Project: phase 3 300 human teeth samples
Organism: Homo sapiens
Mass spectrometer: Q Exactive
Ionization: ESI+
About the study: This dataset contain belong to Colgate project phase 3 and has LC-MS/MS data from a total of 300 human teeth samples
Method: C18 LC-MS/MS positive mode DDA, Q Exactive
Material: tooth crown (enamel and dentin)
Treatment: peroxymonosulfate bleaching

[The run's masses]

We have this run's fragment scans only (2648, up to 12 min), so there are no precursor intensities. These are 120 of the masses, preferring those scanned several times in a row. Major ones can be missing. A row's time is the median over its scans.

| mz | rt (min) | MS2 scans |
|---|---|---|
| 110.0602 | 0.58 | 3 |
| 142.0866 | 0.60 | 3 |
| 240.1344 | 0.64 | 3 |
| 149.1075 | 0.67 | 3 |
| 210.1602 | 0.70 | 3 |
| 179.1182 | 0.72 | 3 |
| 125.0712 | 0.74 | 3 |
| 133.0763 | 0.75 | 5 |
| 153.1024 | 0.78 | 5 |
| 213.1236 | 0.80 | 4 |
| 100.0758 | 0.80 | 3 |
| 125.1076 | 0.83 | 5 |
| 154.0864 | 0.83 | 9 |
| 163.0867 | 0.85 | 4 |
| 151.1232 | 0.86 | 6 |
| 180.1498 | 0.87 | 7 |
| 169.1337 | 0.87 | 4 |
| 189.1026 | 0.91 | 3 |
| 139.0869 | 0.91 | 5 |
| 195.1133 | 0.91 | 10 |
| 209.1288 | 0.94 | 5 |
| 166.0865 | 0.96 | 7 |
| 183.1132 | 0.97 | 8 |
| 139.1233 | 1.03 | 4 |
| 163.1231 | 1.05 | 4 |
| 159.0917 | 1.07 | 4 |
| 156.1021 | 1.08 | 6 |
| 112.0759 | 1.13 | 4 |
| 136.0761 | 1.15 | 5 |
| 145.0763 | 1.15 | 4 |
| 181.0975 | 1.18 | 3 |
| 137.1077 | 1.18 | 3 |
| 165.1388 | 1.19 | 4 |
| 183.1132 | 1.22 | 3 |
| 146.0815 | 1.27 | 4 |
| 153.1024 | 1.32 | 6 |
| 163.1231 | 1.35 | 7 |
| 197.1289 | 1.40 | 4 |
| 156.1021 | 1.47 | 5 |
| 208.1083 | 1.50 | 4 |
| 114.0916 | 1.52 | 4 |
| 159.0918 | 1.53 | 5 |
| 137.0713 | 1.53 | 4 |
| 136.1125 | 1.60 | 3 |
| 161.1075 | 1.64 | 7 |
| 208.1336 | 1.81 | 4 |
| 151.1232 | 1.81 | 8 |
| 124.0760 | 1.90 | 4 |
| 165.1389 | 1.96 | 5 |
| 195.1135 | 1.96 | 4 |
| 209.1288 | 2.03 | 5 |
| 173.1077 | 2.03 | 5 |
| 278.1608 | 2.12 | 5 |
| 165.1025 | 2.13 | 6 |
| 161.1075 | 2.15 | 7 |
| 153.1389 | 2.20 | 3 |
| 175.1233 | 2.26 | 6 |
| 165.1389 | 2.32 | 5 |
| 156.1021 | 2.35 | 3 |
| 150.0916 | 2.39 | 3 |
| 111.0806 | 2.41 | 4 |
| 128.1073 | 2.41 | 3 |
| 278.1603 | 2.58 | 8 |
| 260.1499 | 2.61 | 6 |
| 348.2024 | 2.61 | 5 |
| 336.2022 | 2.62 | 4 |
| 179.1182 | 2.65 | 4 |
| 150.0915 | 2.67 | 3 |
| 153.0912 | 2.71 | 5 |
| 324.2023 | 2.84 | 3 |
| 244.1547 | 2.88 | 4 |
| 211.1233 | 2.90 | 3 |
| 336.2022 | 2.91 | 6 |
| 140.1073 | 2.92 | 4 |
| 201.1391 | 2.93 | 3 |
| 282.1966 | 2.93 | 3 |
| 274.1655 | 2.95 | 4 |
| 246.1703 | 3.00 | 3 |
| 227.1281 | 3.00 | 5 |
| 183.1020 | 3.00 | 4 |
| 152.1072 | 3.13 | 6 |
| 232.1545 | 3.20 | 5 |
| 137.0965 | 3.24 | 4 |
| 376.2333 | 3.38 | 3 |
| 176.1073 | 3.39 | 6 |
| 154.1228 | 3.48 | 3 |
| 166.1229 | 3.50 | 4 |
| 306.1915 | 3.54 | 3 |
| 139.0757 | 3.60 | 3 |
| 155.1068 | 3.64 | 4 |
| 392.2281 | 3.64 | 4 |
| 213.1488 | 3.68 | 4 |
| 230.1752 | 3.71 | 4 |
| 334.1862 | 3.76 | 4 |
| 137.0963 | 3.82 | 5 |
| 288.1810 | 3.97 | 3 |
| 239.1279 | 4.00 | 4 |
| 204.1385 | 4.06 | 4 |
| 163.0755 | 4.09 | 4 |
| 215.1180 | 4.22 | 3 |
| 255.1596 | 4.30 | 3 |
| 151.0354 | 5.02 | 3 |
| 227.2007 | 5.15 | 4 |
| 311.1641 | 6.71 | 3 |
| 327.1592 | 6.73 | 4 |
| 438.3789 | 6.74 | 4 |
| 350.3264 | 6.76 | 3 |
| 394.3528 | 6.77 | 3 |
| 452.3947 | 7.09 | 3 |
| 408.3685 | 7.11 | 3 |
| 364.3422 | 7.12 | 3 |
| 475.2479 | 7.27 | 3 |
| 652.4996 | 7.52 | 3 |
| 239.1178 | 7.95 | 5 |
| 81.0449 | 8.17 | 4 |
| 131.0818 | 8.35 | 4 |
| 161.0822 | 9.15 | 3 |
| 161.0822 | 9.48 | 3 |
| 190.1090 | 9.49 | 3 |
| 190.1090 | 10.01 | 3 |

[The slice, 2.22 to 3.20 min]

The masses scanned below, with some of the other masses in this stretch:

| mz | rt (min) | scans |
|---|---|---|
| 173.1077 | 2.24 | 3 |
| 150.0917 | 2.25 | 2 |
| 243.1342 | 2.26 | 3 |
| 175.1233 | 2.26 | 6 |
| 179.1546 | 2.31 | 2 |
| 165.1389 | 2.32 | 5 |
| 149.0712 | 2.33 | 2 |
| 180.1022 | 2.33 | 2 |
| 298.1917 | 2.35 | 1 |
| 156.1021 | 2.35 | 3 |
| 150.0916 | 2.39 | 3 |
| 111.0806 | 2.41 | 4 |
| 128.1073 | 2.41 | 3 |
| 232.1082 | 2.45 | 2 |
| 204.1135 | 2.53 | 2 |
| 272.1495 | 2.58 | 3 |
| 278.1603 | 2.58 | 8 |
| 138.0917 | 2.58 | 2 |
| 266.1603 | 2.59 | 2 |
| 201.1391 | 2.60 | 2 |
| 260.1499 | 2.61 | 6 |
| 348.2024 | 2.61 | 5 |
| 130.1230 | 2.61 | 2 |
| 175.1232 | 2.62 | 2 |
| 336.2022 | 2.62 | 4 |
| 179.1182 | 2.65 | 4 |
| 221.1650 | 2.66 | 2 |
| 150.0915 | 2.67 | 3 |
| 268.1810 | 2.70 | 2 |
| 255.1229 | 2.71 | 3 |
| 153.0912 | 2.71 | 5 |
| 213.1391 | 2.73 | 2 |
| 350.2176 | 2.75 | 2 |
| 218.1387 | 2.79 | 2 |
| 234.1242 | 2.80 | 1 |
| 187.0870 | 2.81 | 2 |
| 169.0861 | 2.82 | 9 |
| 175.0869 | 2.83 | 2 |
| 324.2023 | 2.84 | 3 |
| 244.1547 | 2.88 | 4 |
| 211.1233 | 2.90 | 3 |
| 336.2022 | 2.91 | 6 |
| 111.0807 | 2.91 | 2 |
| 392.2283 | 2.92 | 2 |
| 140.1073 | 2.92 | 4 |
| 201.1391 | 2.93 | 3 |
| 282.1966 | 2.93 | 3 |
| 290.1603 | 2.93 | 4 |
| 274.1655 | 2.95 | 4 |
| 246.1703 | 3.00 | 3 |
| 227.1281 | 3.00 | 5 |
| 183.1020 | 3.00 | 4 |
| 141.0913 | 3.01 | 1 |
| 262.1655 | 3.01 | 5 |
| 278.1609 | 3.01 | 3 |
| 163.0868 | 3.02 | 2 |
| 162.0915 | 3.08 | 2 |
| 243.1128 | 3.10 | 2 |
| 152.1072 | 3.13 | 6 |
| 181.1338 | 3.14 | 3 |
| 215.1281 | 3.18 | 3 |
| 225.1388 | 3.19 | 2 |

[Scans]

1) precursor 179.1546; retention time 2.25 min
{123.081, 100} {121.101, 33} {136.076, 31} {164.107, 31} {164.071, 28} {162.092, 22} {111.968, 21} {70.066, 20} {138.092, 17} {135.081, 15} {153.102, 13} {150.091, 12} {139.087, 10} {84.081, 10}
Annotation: The ion is C11H19N2+. A better scan would help confirm this. Some main peaks are unassigned, so the spectrum may be mixed.

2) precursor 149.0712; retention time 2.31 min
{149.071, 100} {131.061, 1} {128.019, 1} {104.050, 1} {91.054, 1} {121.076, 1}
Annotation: Losses from the precursor: H2O to 131.061, CO to 121.076, CH3NO to 104.050. Assigned product ions: 131.061 C8H7N2+, 121.076 C7H9N2+, 104.050 C7H6N+, 91.054 C7H7+. Ion C8H9N2O+, likely [M+H]+ of C8H8N2O; structure open. Confidence 0.88.

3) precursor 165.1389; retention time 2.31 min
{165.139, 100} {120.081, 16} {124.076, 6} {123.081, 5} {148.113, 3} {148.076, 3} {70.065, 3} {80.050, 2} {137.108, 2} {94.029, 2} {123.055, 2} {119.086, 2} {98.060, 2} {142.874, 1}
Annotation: Losses from the precursor: NH3 to 148.113, C2H4 to 137.108, C2H7N to 120.081. Best ion formula, uncertain: C10H17N2+. Confidence 0.88.

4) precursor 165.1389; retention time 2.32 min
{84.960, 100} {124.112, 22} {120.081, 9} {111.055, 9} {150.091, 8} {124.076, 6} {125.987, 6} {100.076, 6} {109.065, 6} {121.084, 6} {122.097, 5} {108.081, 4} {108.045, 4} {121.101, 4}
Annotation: Best ion formula, uncertain: C10H17N2+. A better scan would help confirm this. Some main peaks are unassigned, so the spectrum may be mixed.

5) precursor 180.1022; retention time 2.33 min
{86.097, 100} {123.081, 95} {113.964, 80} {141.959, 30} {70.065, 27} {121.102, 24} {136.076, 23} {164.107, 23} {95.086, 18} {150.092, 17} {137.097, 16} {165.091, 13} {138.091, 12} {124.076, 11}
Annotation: Losses from the precursor: CH2O to 150.092, C2H2O to 138.091, HNCO to 137.097. Ion C10H14NO2+, likely [M+H]+ of C10H13NO2; structure open. Confidence 0.78.

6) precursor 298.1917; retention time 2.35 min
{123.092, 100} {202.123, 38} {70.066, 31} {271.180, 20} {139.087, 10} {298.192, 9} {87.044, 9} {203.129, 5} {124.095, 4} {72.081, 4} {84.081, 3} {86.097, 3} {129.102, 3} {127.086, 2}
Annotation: Fragments: 271.180 C17H23N2O+, 202.123 C13H16NO+, 70.066 C4H8N+. Best ion formula, uncertain: C18H24N3O+. Confidence 0.85.

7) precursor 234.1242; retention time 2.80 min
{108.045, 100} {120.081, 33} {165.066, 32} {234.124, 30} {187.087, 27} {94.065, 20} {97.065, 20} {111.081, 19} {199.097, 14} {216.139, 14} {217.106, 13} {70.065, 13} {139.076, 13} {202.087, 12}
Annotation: Best ion formula, uncertain: C12H16N3O2+. Confidence 0.80.

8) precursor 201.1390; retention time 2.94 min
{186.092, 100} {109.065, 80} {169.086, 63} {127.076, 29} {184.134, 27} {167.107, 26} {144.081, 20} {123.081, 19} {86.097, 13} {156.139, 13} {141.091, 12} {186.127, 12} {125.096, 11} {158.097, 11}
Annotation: Best ion formula, uncertain: C13H17N2+. A better scan would help confirm this. Some main peaks are unassigned, so the spectrum may be mixed.

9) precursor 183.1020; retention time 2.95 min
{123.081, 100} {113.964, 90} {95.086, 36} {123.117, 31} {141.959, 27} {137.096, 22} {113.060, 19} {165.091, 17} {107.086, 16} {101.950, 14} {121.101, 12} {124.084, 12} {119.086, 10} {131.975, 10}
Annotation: Losses from the precursor: H2O to 165.091, CH2O2 to 137.096, CH2O2 + H2O to 119.086. Peaks explained: 137.096 C9H13O+, 113.060 C6H9O2+, 95.086 C7H11+. Ion C10H15O3+, likely [M+H]+ of C10H14O3; structure open. Confidence 0.81.

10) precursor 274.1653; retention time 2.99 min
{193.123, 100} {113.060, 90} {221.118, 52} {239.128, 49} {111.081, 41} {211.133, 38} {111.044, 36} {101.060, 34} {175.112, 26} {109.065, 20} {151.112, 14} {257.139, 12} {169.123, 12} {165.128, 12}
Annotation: The ion is C13H24NO5+. Confidence 1.00.

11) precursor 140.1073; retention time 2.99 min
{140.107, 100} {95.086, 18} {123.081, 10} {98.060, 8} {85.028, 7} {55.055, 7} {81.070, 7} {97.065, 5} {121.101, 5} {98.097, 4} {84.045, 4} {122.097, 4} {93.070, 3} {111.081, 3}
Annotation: The ion is C8H14NO+. Confidence 1.00.

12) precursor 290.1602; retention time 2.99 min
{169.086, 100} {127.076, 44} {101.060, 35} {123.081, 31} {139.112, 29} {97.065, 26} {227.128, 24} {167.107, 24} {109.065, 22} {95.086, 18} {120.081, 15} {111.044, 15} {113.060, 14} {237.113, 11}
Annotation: Fragments: 169.086 C9H13O3+, 139.112 C9H15O+, 127.076 C7H11O2+, 101.060 C5H9O2+. The ion is C13H24NO6+. Confidence 0.98.

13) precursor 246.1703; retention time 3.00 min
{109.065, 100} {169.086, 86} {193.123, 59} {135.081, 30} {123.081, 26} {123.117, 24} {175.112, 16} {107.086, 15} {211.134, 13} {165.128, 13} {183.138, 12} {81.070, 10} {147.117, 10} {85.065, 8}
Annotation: The ion is C12H24NO4+. Confidence 1.00.

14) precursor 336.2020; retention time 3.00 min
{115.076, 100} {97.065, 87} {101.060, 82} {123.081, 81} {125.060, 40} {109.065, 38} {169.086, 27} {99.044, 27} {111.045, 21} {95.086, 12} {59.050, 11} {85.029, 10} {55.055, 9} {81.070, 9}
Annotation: Assigned ions: 115.076 C6H11O2+, 97.065 C6H9O+. The ion is C15H30NO7+. Confidence 0.98.

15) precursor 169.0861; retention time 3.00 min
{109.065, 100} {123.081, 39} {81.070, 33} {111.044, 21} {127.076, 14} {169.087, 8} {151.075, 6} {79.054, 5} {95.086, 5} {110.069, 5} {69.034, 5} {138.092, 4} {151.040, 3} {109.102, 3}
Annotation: The ion is C9H13O3+. Confidence 1.00.

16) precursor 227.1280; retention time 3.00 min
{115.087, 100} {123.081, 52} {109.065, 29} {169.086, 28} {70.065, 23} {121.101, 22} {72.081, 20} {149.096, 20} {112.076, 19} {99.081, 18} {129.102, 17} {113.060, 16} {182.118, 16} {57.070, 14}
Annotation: Fragments with one fitting formula: 169.086 C9H13O3+, 121.101 C9H13+, 109.065 C7H9O+, 72.081 C4H10N+, 70.065 C4H8N+.

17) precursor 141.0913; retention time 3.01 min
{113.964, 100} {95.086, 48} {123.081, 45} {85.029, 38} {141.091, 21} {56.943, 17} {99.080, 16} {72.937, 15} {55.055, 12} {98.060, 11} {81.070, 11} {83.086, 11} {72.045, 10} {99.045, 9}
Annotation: Losses from the precursor: C2H2O to 99.080, CH2O2 to 95.086, C4H8 to 85.029, C2H4O2 to 81.070. Ion C8H13O2+, likely [M+H]+ of C8H12O2; structure open. Confidence 0.87.
Chance of each structure for C8H12O2 [M+H]+: 6-methylhept-5-ene-2,4-dione, CC(=O)CC(=O)C=C(C)C: 18% | Dimedone, CC1(C)CC(=O)CC(=O)C1: 10% | 2,2,6-trimethyl-3H-pyran-4-one, CC1=CC(=O)CC(C)(C)O1: 7% | other: 65%

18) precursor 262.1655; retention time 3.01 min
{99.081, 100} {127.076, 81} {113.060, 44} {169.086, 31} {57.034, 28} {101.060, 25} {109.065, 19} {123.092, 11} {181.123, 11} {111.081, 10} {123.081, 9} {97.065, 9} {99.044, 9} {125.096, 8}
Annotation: Fragments: 169.086 C9H13O3+, 127.076 C7H11O2+, 113.060 C6H9O2+, 99.081 C6H11O+. Ion C12H24NO5+, likely [M+NH4]+ of C12H20O5; structure open. Confidence 0.97.

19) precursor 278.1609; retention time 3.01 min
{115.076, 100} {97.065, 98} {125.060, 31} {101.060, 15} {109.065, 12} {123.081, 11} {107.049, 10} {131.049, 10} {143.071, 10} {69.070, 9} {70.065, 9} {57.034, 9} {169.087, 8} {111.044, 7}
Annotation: Ion C12H24NO6+, likely [M+NH4]+ of C12H20O6; structure open. Confidence 0.90.

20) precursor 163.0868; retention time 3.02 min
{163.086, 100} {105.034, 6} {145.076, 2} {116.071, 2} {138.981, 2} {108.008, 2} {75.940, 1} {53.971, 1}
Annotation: Losses from the precursor: H2O to 145.076. Fragment formulas: 145.076 C9H9N2+, 105.034 C7H5O+. Ion C9H11N2O+, likely [M+H]+ of C9H10N2O; structure open. Confidence 0.86.

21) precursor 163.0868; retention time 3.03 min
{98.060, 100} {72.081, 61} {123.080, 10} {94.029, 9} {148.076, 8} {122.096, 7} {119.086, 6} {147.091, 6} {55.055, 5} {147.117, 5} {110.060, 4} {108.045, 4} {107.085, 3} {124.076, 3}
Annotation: Assigned product ions: 110.060 C6H8NO+, 98.060 C5H8NO+, 94.029 C5H4NO+, 55.055 C4H7+. Best ion formula, uncertain: C9H11N2O+. Confidence 0.79.

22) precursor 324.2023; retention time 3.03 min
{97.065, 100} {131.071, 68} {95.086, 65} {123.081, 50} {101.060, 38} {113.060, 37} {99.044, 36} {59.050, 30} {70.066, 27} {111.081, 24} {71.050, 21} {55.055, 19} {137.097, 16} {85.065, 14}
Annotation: Assigned ions: 131.071 C6H11O3+, 113.060 C6H9O2+, 101.060 C5H9O2+, 99.044 C5H7O2+, 97.065 C6H9O+, 95.086 C7H11+. The ion is C14H30NO7+. Confidence 0.98.

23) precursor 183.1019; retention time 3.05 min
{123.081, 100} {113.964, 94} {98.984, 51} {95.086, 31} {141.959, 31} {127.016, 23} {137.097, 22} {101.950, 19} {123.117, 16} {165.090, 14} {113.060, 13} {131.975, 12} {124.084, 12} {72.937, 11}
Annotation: Losses from the precursor: CH2O2 to 137.097. Ion C10H15O3+, likely [M+H]+ of C10H14O3; structure open. Some main peaks are unassigned, so the spectrum may be mixed.

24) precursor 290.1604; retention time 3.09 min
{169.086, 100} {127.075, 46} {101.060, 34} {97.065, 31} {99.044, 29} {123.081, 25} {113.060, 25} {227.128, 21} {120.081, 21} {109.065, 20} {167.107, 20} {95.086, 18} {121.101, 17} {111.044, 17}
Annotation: The ion is C13H24NO6+. Confidence 0.98.

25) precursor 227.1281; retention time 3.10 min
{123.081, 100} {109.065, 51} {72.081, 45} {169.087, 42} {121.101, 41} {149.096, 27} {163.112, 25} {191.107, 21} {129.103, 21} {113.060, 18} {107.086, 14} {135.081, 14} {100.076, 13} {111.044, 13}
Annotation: Losses from the precursor: 2 H2O to 191.107, CH2O2 + H2O to 163.112. Fragments with one fitting formula: 169.087 C9H13O3+, 149.096 C10H13O+, 121.101 C9H13+, 109.065 C7H9O+, 72.081 C4H10N+.

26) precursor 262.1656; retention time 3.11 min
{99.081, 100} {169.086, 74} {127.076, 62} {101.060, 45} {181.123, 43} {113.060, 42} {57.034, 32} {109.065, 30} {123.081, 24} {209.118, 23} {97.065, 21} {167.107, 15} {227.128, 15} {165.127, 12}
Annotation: Ion C12H24NO5+, likely [M+NH4]+ of C12H20O5; structure open. Confidence 0.96.

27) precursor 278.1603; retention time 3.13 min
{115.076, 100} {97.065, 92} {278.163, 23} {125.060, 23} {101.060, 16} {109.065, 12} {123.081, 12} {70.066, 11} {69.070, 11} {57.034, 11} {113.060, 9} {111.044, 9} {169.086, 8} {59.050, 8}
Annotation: Ion C12H24NO6+, likely [M+NH4]+ of C12H20O6; structure open. Confidence 0.90.

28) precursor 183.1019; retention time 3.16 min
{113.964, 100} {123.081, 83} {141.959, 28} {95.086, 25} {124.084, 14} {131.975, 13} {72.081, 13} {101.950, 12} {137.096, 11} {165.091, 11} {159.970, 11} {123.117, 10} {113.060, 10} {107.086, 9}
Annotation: Losses from the precursor: H2O to 165.091, CH2O2 to 137.096. Peaks explained: 137.096 C9H13O+, 95.086 C7H11+. Ion C10H15O3+, likely [M+H]+ of C10H14O3; structure open. Some main peaks are unassigned, so the spectrum may be mixed.

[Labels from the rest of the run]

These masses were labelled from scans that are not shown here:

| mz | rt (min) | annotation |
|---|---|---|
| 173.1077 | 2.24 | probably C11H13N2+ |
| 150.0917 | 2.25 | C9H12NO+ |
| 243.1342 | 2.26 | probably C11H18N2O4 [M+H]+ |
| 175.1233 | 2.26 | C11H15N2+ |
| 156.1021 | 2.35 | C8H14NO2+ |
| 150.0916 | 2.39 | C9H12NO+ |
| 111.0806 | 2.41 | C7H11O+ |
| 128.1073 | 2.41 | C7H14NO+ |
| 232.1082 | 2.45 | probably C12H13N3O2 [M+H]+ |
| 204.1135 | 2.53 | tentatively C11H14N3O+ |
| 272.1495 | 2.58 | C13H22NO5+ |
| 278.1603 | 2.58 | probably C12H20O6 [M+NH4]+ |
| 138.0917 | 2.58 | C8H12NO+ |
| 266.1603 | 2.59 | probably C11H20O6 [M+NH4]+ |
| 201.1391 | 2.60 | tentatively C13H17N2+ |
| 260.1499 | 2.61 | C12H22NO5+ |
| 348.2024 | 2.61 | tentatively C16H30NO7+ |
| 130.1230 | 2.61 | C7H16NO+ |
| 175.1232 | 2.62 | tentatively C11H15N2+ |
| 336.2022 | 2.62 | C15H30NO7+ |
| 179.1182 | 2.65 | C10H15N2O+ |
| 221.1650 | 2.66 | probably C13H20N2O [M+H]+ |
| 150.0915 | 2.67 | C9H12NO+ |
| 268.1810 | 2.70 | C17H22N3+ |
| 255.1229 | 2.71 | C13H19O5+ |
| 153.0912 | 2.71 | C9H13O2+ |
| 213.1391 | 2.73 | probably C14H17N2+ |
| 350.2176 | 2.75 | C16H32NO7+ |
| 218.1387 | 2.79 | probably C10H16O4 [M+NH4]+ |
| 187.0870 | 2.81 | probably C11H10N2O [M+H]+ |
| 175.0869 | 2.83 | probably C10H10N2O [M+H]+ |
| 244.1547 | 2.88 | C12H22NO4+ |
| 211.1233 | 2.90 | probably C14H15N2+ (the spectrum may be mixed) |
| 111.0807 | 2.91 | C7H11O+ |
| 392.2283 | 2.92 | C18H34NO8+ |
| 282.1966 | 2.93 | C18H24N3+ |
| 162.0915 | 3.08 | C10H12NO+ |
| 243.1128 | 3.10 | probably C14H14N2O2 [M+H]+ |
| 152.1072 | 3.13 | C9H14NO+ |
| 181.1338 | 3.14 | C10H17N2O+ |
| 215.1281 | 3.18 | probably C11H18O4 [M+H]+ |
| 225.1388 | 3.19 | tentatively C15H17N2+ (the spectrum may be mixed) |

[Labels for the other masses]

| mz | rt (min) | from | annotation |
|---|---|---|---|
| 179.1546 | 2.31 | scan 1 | probably C11H19N2+ (the spectrum may be mixed) |
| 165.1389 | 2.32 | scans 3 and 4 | tentatively C10H17N2+ |
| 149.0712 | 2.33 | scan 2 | probably C8H8N2O [M+H]+ |
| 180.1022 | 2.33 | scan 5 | probably C10H13NO2 [M+H]+ |
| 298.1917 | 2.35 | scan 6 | tentatively C18H24N3O+ |
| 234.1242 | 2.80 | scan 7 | tentatively C12H16N3O2+ |
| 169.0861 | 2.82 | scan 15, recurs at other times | C9H13O3+ (perhaps background, or a peak's tail) |
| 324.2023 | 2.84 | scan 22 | C14H30NO7+ |
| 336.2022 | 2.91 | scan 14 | C15H30NO7+ |
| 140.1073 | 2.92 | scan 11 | C8H14NO+ |
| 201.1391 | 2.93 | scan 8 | tentatively C13H17N2+ (the spectrum may be mixed) |
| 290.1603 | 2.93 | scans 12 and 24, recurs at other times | C13H24NO6+ (perhaps background, or a peak's tail) |
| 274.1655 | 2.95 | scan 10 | C13H24NO5+ |
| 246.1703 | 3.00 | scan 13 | C12H24NO4+ |
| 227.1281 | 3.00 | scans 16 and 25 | unlabelled |
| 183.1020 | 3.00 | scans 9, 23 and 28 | probably C10H14O3 [M+H]+ |
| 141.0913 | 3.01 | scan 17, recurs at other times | probably C8H12O2 [M+H]+ (perhaps background, or a peak's tail) |
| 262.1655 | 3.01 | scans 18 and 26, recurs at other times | probably C12H20O5 [M+NH4]+ (perhaps background, or a peak's tail) |
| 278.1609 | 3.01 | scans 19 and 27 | probably C12H20O6 [M+NH4]+ |
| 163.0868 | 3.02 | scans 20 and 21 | probably C9H10N2O [M+H]+ |